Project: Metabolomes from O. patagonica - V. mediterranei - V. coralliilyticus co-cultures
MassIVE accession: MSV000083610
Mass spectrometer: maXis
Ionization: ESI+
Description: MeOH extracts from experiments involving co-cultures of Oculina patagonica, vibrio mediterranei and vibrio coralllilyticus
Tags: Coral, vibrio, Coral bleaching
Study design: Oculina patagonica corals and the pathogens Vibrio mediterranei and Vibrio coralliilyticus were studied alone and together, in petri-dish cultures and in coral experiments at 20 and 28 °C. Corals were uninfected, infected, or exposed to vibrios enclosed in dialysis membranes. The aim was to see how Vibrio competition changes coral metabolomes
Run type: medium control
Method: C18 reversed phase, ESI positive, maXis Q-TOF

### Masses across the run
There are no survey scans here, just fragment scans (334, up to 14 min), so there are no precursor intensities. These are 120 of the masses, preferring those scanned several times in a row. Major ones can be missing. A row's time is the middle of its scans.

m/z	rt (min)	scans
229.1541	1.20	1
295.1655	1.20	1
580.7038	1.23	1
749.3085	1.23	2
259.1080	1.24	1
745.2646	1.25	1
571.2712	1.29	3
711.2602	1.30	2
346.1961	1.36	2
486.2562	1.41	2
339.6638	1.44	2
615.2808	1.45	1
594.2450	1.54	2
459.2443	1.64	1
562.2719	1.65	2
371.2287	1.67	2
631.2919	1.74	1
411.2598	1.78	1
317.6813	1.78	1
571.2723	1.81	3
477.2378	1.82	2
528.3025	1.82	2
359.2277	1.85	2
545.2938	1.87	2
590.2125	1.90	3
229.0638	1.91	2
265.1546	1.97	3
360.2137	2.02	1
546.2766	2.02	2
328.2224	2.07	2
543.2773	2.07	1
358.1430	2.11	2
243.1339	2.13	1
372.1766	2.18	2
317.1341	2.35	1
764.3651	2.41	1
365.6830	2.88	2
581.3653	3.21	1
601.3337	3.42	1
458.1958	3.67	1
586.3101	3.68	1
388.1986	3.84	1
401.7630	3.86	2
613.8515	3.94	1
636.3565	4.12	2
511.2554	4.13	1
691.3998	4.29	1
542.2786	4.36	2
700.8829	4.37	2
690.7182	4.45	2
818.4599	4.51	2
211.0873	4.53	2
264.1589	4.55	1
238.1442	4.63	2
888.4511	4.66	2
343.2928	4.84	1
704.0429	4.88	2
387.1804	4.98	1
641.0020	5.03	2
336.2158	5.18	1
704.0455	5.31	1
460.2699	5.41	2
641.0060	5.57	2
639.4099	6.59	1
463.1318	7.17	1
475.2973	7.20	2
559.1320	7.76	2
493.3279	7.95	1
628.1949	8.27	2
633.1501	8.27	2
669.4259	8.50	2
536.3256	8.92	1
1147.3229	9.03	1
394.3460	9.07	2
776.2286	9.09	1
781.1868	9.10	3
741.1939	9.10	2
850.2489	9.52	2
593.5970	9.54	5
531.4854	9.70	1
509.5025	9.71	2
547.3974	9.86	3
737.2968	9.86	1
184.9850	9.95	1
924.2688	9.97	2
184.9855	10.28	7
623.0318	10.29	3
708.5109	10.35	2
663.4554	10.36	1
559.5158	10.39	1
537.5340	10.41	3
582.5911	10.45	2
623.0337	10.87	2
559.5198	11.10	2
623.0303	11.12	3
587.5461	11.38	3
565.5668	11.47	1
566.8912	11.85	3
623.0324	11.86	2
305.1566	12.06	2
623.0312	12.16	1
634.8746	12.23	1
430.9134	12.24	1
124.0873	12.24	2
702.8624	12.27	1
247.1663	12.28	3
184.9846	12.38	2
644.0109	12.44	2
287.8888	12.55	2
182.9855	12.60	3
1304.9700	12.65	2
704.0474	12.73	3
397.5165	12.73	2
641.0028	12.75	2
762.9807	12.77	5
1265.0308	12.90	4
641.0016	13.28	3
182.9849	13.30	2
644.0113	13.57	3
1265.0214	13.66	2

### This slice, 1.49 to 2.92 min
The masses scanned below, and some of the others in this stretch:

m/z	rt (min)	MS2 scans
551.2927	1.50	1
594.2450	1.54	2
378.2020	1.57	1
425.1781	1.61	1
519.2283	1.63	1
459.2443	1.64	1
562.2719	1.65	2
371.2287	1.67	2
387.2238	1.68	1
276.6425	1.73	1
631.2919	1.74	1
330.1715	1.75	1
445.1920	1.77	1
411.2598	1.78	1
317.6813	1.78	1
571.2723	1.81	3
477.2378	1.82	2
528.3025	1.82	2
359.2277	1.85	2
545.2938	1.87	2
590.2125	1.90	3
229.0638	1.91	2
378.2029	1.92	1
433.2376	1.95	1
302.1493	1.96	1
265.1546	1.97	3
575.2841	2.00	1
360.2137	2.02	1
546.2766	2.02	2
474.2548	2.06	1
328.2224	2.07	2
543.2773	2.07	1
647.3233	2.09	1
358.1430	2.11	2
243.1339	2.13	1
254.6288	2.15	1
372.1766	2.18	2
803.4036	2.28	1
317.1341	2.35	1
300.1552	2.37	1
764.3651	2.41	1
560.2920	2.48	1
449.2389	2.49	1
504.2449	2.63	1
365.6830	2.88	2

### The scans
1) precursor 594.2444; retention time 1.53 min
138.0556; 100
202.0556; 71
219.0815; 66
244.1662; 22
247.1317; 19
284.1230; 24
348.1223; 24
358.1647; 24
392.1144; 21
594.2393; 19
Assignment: Ion C23H40N5O11S+, likely [M+H]+ of C23H39N5O11S; structure open.
Peak formulas, by exact mass: 138.0556 = C7H8NO2+ | 244.1662 = C11H22N3O3+ | 392.1144 = C14H22N3O8S+ | 594.2393 = C23H40N5O11S+ (precursor)

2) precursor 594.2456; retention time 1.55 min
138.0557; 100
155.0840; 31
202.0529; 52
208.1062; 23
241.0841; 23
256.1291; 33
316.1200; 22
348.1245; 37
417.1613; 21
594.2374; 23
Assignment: Ion C23H40N5O11S+, likely [M+H]+ of C23H39N5O11S; structure open. A better scan would help confirm this.
Peak formulas, by exact mass: 138.0557 = C7H8NO2+ | 202.0529 = C8H12NO3S+ | 256.1291 = C11H18N3O4+ | 594.2374 = C23H40N5O11S+ (precursor)

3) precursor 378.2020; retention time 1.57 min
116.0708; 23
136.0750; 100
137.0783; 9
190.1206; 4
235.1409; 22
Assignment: [M+H]+ of C19H27N3O5; probably Tyr-Val-Pro, CC(C)C(NC(=O)C(N)Cc1ccc(O)cc1)C(=O)N1CCCC1C(=O)O or a near isomer. Likely class: Carboxylic acids and derivatives.
Peak formulas, by exact mass: 116.0708 = C5H10NO2+ | 136.0750 = C8H10NO+

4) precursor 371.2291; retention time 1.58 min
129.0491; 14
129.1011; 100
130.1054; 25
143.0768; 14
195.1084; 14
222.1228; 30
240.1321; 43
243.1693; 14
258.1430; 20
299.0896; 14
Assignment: Ion formula C17H31N4O5+; adduct and structure open. A better scan would help confirm this.
Peak formulas, by exact mass: 129.1011 = C6H13N2O+ | 195.1084 = C5H15N4O4+ (C12H16O lost) | 222.1228 = C11H16N3O2+ (C6H15NO3 lost) | 243.1693 = C12H23N2O3+ (C5H8N2O2 lost) | 258.1430 = C11H20N3O4+ (C6H11NO lost)

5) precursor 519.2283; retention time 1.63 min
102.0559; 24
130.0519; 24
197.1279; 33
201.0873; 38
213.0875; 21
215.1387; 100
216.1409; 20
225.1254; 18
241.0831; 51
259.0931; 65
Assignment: Small ions: 102.0559 C4H8NO2+.

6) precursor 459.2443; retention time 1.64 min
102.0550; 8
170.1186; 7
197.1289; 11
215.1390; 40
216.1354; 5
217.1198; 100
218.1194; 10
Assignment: Ion C20H35N4O8+, likely [M+H]+ of C20H34N4O8; structure open.
Peak formulas, by exact mass: 102.0550 = C4H8NO2+ | 170.1186 = C9H16NO2+ | 197.1289 = C10H17N2O2+ | 215.1390 = C10H19N2O3+ | 216.1354 = C9H18N3O3+ | 217.1198 = C9H17N2O4+ | 218.1194 = C13H16NO2+
Ranked candidates for C20H34N4O8 [M+H]+: CCC(C)C(NC(=O)C(N)CCC(=O)O)C(=O)N1CCCC1C(=O)NC(C(=O)O)C(C)O (in silico) 0.16 | CC(C)CC(NC(=O)C(N)CCC(=O)O)C(=O)N1CCCC1C(=O)NC(C(=O)O)C(C)O (in silico) 0.04 | other 0.80

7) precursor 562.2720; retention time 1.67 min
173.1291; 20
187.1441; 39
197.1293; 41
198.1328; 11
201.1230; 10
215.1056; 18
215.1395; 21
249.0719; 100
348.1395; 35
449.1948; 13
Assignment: Ion C23H40N5O11+, likely [M+H]+ of C23H39N5O11; structure open.
Peak formulas, by exact mass: 173.1291 = C8H17N2O2+ | 187.1441 = C9H19N2O2+ | 197.1293 = C10H17N2O2+ | 201.1230 = C9H17N2O3+ | 215.1395 = C10H19N2O3+ | 348.1395 = C13H22N3O8+ | 449.1948 = C22H29N2O8+

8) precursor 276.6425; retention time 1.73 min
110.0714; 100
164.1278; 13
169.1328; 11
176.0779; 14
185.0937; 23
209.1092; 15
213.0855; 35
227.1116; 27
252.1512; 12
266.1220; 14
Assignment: No confident match or formula.

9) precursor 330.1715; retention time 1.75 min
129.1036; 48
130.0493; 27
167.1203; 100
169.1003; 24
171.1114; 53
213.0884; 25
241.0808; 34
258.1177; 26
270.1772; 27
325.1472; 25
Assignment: Small ions: 129.1036 C6H13N2O+.

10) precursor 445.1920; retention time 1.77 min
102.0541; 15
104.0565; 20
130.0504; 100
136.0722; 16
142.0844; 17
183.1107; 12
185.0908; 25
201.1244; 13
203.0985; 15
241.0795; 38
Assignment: Small ions: 130.0504 C5H8NO3+, 102.0541 C4H8NO2+.

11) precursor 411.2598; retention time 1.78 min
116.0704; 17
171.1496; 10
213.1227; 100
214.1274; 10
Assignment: [M+H]+ of C20H34N4O5; probably CC(C)C(N)C(=O)NC(C(=O)N1CCCC1C(=O)N1CCCC1C(=O)O)C(C)C or a near isomer. Likely class: Polypeptides.
Peak formulas, by exact mass: 116.0704 = C5H10NO2+ | 171.1496 = C9H19N2O+ | 213.1227 = C10H17N2O3+ (C10H18N2O2 lost)

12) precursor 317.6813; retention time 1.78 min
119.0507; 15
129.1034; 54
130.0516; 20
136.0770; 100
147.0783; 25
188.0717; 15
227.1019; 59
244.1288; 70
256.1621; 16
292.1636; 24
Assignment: Not annotated.

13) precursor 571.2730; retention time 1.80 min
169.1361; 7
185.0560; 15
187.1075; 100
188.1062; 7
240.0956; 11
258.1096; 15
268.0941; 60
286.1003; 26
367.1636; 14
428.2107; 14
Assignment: Ion C24H39N6O10+, likely [M+H]+ of C24H38N6O10; structure open. A better scan would help confirm this.
Peak formulas, by exact mass: 187.1075 = C8H15N2O3+ | 188.1062 = C12H14NO+ | 258.1096 = C10H16N3O5+ | 268.0941 = C11H14N3O5+ | 286.1003 = C6H16N5O8+

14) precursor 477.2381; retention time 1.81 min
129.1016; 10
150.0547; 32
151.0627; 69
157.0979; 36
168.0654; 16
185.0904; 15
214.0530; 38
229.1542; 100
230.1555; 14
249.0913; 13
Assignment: Ion C20H37N4O7S+, likely [M+H]+ of C20H36N4O7S; structure open. Likely class: Polypeptides.
Peak formulas, by exact mass: 129.1016 = C6H13N2O+ | 150.0547 = C8H8NO2+ | 157.0979 = C7H13N2O2+ | 168.0654 = C8H10NO3+ | 214.0530 = C9H12NO3S+ | 229.1542 = C11H21N2O3+
Ranked candidates for C20H36N4O7S [M+H]+: CCC(C)C(NC(=O)C1CCCN1C(=O)C(CCS(C)=O)NC(=O)C(N)C(C)O)C(=O)O (in silico) 0.08 | CC(C)CC(NC(=O)C1CCCN1C(=O)C(CCS(C)=O)NC(=O)C(N)C(C)O)C(=O)O (in silico) 0.03 | other 0.89

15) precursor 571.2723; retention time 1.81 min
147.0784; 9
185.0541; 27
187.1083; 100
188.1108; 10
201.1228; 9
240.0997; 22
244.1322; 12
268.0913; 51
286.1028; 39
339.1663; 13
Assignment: Ion C24H39N6O10+, likely [M+H]+ of C24H38N6O10; structure open.
Peak formulas, by exact mass: 187.1083 = C8H15N2O3+ | 201.1228 = C9H17N2O3+ | 286.1028 = C11H16N3O6+

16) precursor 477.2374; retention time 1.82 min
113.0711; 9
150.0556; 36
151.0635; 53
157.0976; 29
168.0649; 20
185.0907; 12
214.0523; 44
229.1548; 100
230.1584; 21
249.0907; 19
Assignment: Ion C20H37N4O7S+, likely [M+H]+ of C20H36N4O7S; structure open. Likely class: Polypeptides.
Peak formulas, by exact mass: 113.0711 = C5H9N2O+ | 150.0556 = C8H8NO2+ | 157.0976 = C7H13N2O2+ | 168.0649 = C8H10NO3+ | 185.0907 = C8H13N2O3+ | 229.1548 = C11H21N2O3+
Ranked candidates for C20H36N4O7S [M+H]+: CCC(C)C(NC(=O)C1CCCN1C(=O)C(CCS(C)=O)NC(=O)C(N)C(C)O)C(=O)O (in silico) 0.08 | CC(C)CC(NC(=O)C1CCCN1C(=O)C(CCS(C)=O)NC(=O)C(N)C(C)O)C(=O)O (in silico) 0.03 | other 0.89

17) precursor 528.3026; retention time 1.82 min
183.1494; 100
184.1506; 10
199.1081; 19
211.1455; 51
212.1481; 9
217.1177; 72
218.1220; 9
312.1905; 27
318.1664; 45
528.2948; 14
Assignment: Ion C24H42N5O8+, likely [M+H]+ of C24H41N5O8; structure open. Likely class: Polypeptides.
Peak formulas, by exact mass: 183.1494 = C10H19N2O+ | 199.1081 = C9H15N2O3+ | 211.1455 = C11H19N2O2+ | 217.1177 = C9H17N2O4+ | 318.1664 = C13H24N3O6+
Ranked candidates for C24H41N5O8 [M+H]+: CC(C)CC(NC(=O)C1CCCN1)C(=O)NC(C(=O)N1CCCC1C(=O)NC(C(=O)O)C(C)O)C(C)O (in silico) 0.13 | CCC(C)C(NC(=O)C1CCCN1)C(=O)NC(C(=O)N1CCCC1C(=O)NC(C(=O)O)C(C)O)C(C)O (in silico) 0.05 | other 0.82

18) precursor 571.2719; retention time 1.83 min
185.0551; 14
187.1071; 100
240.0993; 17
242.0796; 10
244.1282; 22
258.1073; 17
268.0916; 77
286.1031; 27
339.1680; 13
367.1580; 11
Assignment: Ion C24H39N6O10+, likely [M+H]+ of C24H38N6O10; structure open.
Peak formulas, by exact mass: 185.0551 = C7H9N2O4+ | 187.1071 = C8H15N2O3+ | 286.1031 = C11H16N3O6+

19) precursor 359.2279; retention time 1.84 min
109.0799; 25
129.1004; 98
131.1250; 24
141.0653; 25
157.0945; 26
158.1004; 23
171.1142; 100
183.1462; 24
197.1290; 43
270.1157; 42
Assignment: Unknown.

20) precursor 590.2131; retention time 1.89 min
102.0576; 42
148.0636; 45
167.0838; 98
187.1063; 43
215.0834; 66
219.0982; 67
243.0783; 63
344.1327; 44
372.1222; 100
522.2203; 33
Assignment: Ion C23H36N5O11S+, likely [M+H]+ of C23H35N5O11S; structure open. Likely class: Polypeptides. A better scan would help confirm this.
Peak formulas, by exact mass: 219.0982 = C8H15N2O5+
Ranked candidates for C23H35N5O11S [M+H]+: CSCCC(NC(=O)C1CCC(=O)N1)C(=O)NC(CCC(=O)O)C(=O)NC(C)C(=O)NC(CCC(=O)O)C(=O)O (in silico) 0.21 | other 0.79

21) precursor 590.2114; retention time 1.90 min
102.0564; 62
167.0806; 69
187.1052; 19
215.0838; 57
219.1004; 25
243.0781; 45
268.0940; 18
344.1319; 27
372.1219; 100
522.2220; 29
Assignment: Ion C23H36N5O11S+, likely [M+H]+ of C23H35N5O11S; structure open. Likely class: Polypeptides. A better scan would help confirm this.
Peak formulas, by exact mass: 102.0564 = C4H8NO2+ | 268.0940 = C11H14N3O5+
Ranked candidates for C23H35N5O11S [M+H]+: CSCCC(NC(=O)C1CCC(=O)N1)C(=O)NC(CCC(=O)O)C(=O)NC(C)C(=O)NC(CCC(=O)O)C(=O)O (in silico) 0.21 | other 0.79

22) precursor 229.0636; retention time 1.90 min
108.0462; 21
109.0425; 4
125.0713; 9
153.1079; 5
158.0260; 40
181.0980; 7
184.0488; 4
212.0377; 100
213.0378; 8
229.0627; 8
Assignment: Ion C9H13N2O3S+, likely [M+H]+ of C9H12N2O3S; structure open.
Peak formulas, by exact mass: 109.0425 = C2H9N2OS+ (C7H4O2 lost) | 125.0713 = C6H9N2O+ (C3H4O2S lost) | 158.0260 = C6H8NO2S+ (C3H5NO lost) | 181.0980 = C9H13N2O2+ (OS lost) | 212.0377 = C9H10NO3S+ (NH3 lost) | 229.0627 = C9H13N2O3S+ (precursor)

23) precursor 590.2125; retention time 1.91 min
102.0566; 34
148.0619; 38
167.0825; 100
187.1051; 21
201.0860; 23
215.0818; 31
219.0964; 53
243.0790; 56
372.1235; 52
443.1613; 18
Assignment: Ion C23H36N5O11S+, likely [M+H]+ of C23H35N5O11S; structure open. Likely class: Polypeptides.
Peak formulas, by exact mass: 167.0825 = C8H11N2O2+
Ranked candidates for C23H35N5O11S [M+H]+: CSCCC(NC(=O)C1CCC(=O)N1)C(=O)NC(CCC(=O)O)C(=O)NC(C)C(=O)NC(CCC(=O)O)C(=O)O (in silico) 0.23 | other 0.77

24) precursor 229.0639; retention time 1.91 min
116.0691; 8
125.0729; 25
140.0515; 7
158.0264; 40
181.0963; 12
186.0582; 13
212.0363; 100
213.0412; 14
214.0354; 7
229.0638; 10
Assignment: Ion C9H13N2O3S+, likely [M+H]+ of C9H12N2O3S; structure open. A better scan would help confirm this.
Peak formulas, by exact mass: 158.0264 = C6H8NO2S+ (C3H5NO lost) | 181.0963 = C9H13N2O2+ (OS lost) | 186.0582 = C8H12NO2S+ (HNCO lost) | 212.0363 = C9H10NO3S+ (NH3 lost) | 229.0638 = C9H13N2O3S+ (precursor)

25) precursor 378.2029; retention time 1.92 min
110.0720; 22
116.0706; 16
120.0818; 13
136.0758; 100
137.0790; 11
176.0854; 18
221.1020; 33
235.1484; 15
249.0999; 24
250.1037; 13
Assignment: Small ions: 120.0818 C8H10N+, 116.0706 C5H10NO2+.

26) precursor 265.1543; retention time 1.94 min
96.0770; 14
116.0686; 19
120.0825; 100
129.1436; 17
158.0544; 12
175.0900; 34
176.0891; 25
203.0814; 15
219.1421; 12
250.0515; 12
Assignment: Ion C14H21N2O3+, likely [M+H]+ of C14H20N2O3; structure open. Much of the strong signal is not assigned to this ion.

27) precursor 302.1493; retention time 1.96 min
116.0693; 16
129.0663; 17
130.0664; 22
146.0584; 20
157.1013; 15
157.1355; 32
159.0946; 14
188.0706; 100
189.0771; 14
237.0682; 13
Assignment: Tentative composition C16H20N3O3+.
Peak formulas, by exact mass: 129.0663 = C5H9N2O2+ (C11H11NO lost) | 130.0664 = C9H8N+ (C7H12N2O3 lost) | 157.1013 = C12H13+ (C4H7N3O3 lost) | 188.0706 = C11H10NO2+ (C5H10N2O lost)

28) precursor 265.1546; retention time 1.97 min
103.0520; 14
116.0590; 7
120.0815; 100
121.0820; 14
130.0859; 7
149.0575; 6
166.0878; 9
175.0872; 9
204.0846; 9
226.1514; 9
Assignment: Ion C14H21N2O3+, likely [M+H]+ of C14H20N2O3; structure open.
Peak formulas, by exact mass: 120.0815 = C8H10N+ (C6H11NO3 lost) | 130.0859 = C6H12NO2+ (C8H9NO lost) | 166.0878 = C9H12NO2+ (C5H9NO lost) | 175.0872 = C10H11N2O+ (C4H10O2 lost)
Ranked candidates for C14H20N2O3 [M+H]+: 2-(butylcarbamoylamino)-3-phenylpropanoic acid, CCCCNC(=O)NC(Cc1ccccc1)C(=O)O 0.15 | other 0.85

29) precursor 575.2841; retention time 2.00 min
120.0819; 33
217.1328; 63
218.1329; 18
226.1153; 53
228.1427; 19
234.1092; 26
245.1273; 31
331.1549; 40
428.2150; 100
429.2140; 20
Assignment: Tentative composition C27H39N6O8+. A better scan would help confirm this.
Peak formulas, by exact mass: 120.0819 = C8H10N+ | 217.1328 = C13H17N2O+ | 226.1153 = C5H16N5O5+ | 234.1092 = C8H16N3O5+ | 429.2140 = C22H29N4O5+ (C5H10N2O3 lost)
Ranked candidates for C27H38N6O8 [M+H]+: NC(=O)CCC(NC(=O)C1CCCN1C(=O)C1CCCN1C(=O)C(N)Cc1ccccc1)C(=O)NC(CO)C(=O)O 0.34 | other 0.66

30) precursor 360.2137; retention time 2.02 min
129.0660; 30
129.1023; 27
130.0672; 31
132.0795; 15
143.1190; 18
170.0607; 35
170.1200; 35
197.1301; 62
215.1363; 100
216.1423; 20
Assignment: Tentative composition C16H30N3O6+. The call may need more than this one scan.
Peak formulas, by exact mass: 129.0660 = C5H9N2O2+ | 129.1023 = C6H13N2O+ | 143.1190 = C7H15N2O+ | 170.0607 = C11H8NO+ | 197.1301 = C10H17N2O2+ (C6H13NO4 lost)

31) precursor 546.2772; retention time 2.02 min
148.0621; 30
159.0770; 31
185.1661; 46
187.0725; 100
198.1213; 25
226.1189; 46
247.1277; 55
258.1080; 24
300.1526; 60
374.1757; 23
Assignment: Tentative composition C23H40N5O10+.
Peak formulas, by exact mass: 148.0621 = C6H6N5+ | 159.0770 = C6H11N2O3+ | 185.1661 = C10H21N2O+ | 187.0725 = C7H11N2O4+ | 226.1189 = C10H16N3O3+ | 258.1080 = C10H16N3O5+ | 300.1526 = C8H22N5O7+ | 374.1757 = C12H28N3O10+ (C11H12N2 lost)

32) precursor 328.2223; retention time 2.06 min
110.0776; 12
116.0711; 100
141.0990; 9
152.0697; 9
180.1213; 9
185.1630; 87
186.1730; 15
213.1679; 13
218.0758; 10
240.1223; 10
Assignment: Ion C16H30N3O4+, likely [M+H]+ of C16H29N3O4; structure open. Likely class: Carboxylic acids and derivatives.
Peak formulas, by exact mass: 116.0711 = C5H10NO2+ | 152.0697 = C8H10NO2+ (C8H20N2O2 lost) | 240.1223 = C12H18NO4+ (C4H12N2 lost)
Ranked candidates for C16H29N3O4 [M+H]+: Ile-Val-Pro, CCC(C)C(N)C(=O)NC(C(=O)N1CCCC1C(=O)O)C(C)C 0.20 | Val-Ile-Pro, CCC(C)C(NC(=O)C(N)C(C)C)C(=O)N1CCCC1C(=O)O 0.14 | Leu-Val-Pro, CC(C)CC(N)C(=O)NC(C(=O)N1CCCC1C(=O)O)C(C)C 0.07 | Val-Leu-Pro, CC(C)CC(NC(=O)C(N)C(C)C)C(=O)N1CCCC1C(=O)O 0.06 | other 0.53

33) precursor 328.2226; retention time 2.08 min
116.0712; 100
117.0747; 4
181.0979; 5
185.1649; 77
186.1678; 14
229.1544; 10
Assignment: Ion C16H30N3O4+, likely [M+H]+ of C16H29N3O4; structure open. Likely class: Carboxylic acids and derivatives.
Peak formulas, by exact mass: 116.0712 = C5H10NO2+ | 181.0979 = C9H13N2O2+ (C7H17NO2 lost) | 185.1649 = C10H21N2O+ (C6H9NO3 lost) | 229.1544 = C11H21N2O3+ (C5H9NO lost)
Ranked candidates for C16H29N3O4 [M+H]+: Val-Leu-Pro, CC(C)CC(NC(=O)C(N)C(C)C)C(=O)N1CCCC1C(=O)O 0.11 | Val-Ile-Pro, CCC(C)C(NC(=O)C(N)C(C)C)C(=O)N1CCCC1C(=O)O 0.10 | Ile-Val-Pro, CCC(C)C(N)C(=O)NC(C(=O)N1CCCC1C(=O)O)C(C)C 0.05 | other 0.74

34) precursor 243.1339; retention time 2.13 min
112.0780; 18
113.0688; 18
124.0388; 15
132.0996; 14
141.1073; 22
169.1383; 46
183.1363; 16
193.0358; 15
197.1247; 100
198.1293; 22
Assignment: Tentative composition C11H19N2O4+. Much of the strong signal is not assigned to this ion.

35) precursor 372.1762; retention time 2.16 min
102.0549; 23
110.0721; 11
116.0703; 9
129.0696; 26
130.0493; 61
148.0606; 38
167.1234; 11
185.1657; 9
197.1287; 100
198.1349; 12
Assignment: Tentative composition C16H26N3O7+.
Peak formulas, by exact mass: 102.0549 = C4H8NO2+ | 110.0721 = C5H8N3+ | 116.0703 = C5H10NO2+ | 129.0696 = C10H9+ | 130.0493 = C5H8NO3+ | 148.0606 = C5H10NO4+ | 185.1657 = C10H21N2O+ (C6H5NO6 lost) | 197.1287 = C10H17N2O2+ (C6H9NO5 lost)

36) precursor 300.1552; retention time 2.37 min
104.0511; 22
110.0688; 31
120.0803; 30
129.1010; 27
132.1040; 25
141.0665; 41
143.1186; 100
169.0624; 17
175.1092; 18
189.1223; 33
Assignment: Unknown.

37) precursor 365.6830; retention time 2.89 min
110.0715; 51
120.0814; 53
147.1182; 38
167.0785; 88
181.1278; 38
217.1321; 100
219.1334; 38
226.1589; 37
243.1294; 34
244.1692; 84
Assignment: Small ions: 147.1182 C11H15+, 120.0814 C8H10N+. Often a marker: 120.0814 (phenylalanine immonium); isomers are possible.

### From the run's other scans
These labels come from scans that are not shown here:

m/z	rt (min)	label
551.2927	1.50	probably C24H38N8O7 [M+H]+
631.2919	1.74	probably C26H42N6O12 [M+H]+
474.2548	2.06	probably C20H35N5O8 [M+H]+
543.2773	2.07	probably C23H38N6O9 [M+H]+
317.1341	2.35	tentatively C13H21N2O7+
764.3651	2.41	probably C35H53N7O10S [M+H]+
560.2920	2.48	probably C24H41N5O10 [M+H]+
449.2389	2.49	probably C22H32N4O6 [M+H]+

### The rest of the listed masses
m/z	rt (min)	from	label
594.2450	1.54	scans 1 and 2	probably C23H39N5O11S [M+H]+
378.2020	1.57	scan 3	likely Tyr-Val-Pro or an isomer, C19H27N3O5 [M+H]+
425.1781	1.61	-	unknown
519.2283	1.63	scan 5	unknown
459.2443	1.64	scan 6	probably C20H34N4O8 [M+H]+
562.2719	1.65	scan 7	probably C23H39N5O11 [M+H]+
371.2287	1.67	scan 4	probably C17H31N4O5+
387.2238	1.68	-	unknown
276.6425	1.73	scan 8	unknown
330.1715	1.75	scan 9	unknown
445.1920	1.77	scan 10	unknown
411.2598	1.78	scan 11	likely CC(C)C(N)C(=O)NC(C(=O)N1CCCC1C(=O)N1CCCC1C(=O)O)C(C)C or an isomer, C20H34N4O5 [M+H]+
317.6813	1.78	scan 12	unknown
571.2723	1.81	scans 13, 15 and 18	probably C24H38N6O10 [M+H]+
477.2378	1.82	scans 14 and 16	probably C20H36N4O7S [M+H]+
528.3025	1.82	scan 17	probably C24H41N5O8 [M+H]+
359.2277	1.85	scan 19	unknown
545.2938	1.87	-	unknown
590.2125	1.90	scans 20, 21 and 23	probably C23H35N5O11S [M+H]+
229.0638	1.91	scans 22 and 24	probably C9H12N2O3S [M+H]+
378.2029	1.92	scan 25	unknown
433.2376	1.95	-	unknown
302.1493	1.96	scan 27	tentatively C16H20N3O3+
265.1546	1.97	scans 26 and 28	probably C14H20N2O3 [M+H]+ (the spectrum may be mixed)
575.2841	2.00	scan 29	tentatively C27H39N6O8+
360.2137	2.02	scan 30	tentatively C16H30N3O6+
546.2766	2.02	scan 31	tentatively C23H40N5O10+
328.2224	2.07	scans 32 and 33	probably C16H29N3O4 [M+H]+
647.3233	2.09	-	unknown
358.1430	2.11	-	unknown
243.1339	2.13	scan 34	tentatively C11H19N2O4+ (the spectrum may be mixed)
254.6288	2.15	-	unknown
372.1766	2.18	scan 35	tentatively C16H26N3O7+
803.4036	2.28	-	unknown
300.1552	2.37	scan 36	unknown
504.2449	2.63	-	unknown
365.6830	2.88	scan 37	unknown